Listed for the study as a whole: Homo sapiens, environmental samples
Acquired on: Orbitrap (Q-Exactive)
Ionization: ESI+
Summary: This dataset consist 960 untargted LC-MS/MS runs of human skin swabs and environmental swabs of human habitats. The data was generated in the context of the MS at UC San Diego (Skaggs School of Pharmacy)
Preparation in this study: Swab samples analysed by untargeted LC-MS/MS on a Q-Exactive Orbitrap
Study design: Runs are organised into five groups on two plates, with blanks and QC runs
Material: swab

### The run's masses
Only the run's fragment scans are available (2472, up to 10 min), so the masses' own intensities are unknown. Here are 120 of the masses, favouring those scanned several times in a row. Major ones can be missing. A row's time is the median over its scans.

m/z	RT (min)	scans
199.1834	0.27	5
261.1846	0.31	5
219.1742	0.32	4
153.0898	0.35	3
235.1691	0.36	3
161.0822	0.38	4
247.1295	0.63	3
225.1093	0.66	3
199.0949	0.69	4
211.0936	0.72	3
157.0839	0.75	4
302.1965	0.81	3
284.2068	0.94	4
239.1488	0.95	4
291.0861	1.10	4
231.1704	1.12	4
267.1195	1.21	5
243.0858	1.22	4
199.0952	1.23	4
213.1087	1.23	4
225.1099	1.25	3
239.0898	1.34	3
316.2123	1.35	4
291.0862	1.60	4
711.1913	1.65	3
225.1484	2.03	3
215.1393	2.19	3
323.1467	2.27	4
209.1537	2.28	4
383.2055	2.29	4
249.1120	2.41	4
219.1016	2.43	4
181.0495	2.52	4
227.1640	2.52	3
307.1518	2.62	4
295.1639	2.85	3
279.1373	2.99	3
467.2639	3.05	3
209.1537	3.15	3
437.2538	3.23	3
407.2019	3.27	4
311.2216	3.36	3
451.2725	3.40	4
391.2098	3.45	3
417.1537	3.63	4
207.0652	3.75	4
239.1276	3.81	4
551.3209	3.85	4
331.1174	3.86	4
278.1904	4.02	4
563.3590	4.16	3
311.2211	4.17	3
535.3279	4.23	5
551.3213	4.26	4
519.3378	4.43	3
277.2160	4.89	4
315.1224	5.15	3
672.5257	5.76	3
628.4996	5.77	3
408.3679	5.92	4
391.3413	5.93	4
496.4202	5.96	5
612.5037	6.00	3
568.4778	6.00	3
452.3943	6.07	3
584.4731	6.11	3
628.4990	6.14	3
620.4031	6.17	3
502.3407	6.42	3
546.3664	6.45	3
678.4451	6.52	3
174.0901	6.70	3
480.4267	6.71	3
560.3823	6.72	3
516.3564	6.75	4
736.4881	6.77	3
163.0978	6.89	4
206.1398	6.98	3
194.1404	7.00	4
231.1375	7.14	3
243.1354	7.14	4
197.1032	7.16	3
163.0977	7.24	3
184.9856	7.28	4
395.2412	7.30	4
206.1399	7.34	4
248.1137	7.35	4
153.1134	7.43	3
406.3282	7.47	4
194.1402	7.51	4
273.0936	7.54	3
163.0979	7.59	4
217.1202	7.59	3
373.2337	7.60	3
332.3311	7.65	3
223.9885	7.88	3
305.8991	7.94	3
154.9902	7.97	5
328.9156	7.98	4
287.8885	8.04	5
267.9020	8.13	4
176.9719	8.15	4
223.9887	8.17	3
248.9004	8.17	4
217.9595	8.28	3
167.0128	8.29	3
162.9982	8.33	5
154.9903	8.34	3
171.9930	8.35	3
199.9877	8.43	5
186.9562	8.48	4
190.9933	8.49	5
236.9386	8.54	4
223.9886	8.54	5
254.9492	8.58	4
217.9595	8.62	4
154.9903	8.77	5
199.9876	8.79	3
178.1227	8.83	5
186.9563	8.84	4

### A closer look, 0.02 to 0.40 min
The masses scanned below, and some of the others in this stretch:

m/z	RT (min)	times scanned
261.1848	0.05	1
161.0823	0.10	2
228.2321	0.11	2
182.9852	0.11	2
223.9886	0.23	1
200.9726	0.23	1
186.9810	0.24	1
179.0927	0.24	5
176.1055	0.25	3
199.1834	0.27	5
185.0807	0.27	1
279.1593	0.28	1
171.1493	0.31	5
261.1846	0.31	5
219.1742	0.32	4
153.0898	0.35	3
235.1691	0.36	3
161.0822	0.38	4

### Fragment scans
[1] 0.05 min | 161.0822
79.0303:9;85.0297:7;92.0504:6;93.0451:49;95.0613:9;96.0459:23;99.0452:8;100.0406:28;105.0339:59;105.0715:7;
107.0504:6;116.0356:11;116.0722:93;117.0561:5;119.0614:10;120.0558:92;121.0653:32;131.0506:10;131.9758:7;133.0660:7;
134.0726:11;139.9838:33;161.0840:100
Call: Mass differences fit HCN to 134.0726. By mass alone: 121.0653 C8H9O+, 95.0613 C5H7N2+, 93.0451 C5H5N2+, 92.0504 C6H6N+.

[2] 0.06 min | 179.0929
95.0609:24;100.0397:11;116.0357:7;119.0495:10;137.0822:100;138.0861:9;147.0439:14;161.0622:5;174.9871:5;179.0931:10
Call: Tentative composition C8H11N4O+. (p = 0.80).
Peaks: 179.0931 precursor | 147.0439 C7H5N3O+• | 137.0822 C6H9N4+ | 95.0609 C5H7N2+

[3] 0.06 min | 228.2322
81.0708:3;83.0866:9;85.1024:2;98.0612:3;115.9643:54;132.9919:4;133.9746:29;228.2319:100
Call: Ion formula C14H30NO+; adduct and structure open. This scan alone may not settle the call.

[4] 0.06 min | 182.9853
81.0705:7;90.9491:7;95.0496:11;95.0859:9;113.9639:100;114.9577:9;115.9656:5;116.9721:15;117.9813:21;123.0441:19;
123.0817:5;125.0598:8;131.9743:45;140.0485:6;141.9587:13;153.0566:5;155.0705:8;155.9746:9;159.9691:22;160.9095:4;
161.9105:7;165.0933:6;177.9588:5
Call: Reads as iron adduct ion (FeC5H7N2O2+). (p = 0.78)

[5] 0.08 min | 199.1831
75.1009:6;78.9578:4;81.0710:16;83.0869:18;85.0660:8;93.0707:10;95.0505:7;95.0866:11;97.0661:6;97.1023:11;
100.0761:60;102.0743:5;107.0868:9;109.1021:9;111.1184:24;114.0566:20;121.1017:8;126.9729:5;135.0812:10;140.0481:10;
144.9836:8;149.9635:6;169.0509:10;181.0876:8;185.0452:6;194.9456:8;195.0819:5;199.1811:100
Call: By mass alone: 109.1021 C8H13+, 81.0710 C6H9+.

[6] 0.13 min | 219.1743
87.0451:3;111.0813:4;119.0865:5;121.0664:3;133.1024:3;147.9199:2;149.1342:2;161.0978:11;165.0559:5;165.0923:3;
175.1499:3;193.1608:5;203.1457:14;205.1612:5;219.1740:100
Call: Tentative composition C15H23O+.

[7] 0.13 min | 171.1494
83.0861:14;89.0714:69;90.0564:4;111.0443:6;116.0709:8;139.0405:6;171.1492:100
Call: C9H19N2O+; most likely C9H18N2O as [M+H]+. No structure assigned. (p = 0.89).
Peaks: 171.1492 precursor | 89.0714 C3H9N2O+ | 83.0861 C6H11+
Chance of each structure for C9H18N2O [M+H]+: 0.25 3-Cyclohexyl-1,1-dimethylurea, CN(C)C(=O)NC1CCCCC1 | 0.05 1-Cyclohexyl-3-ethylurea, CCNC(=O)NC1CCCCC1 | 0.70 not listed

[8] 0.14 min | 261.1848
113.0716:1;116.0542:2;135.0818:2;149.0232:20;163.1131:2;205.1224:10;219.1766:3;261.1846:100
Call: Tentative composition C17H25O2+. This scan alone may not settle the call.

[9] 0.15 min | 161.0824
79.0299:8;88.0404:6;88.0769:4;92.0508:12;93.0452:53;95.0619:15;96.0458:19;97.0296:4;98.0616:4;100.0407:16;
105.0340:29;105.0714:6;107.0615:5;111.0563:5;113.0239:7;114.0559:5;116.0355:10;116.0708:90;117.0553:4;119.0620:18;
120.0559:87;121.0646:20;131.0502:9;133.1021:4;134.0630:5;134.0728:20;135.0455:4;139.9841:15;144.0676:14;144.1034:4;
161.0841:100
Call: Mass differences fit HCN to 134.0728. By mass alone: 114.0559 C5H8NO2+, 93.0452 C5H5N2+, 88.0404 C3H6NO2+.

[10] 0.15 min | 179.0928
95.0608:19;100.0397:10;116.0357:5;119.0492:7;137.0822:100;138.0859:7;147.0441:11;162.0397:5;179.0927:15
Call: Tentative composition C8H11N4O+. (p = 0.80).
Peaks: 179.0927 precursor | 137.0822 C6H9N4+ | 95.0608 C5H7N2+

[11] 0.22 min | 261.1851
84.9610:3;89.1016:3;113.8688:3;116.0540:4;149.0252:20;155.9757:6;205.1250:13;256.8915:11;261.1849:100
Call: Tentative composition C17H25O2+. This scan alone may not settle the call.

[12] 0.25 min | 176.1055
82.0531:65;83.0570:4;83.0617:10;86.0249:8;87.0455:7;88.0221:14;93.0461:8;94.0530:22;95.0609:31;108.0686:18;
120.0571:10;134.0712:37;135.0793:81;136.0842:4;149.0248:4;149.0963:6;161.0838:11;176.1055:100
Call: By mass alone: 134.0712 C7H8N3+.

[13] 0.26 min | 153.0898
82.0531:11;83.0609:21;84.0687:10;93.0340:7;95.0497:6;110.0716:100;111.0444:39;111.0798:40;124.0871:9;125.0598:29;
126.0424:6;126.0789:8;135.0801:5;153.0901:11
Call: Mass differences fit C2H4 to 125.0598, C2H2O to 111.0798. By mass alone: 111.0444 C6H7O2+, 95.0497 C6H7O+, 93.0340 C6H5O+, 83.0609 C4H7N2+.

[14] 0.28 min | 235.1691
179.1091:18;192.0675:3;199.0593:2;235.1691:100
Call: Tentative composition C15H23O2+.

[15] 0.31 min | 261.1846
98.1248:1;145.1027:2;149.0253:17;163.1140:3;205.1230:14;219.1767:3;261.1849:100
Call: Tentative composition C17H25O2+. This scan alone may not settle the call.

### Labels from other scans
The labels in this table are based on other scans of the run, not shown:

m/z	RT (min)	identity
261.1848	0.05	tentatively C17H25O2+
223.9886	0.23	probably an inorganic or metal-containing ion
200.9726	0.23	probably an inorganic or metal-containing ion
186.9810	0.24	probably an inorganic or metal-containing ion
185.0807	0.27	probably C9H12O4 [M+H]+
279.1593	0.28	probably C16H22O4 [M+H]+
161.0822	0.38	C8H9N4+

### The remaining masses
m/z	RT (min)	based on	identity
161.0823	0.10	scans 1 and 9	no label
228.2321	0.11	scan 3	probably C14H30NO+
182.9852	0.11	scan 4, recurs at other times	probably an iron adduct ion (perhaps background, or a peak's tail)
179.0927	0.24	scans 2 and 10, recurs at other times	tentatively C8H11N4O+ (perhaps background, or a peak's tail)
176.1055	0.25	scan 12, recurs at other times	no label (perhaps background, or a peak's tail)
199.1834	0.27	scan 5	no label
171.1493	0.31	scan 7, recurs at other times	probably C9H18N2O [M+H]+ (perhaps background, or a peak's tail)
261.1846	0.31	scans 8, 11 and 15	tentatively C17H25O2+
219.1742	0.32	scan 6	tentatively C15H23O+
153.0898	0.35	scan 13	no label
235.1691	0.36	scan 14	tentatively C15H23O2+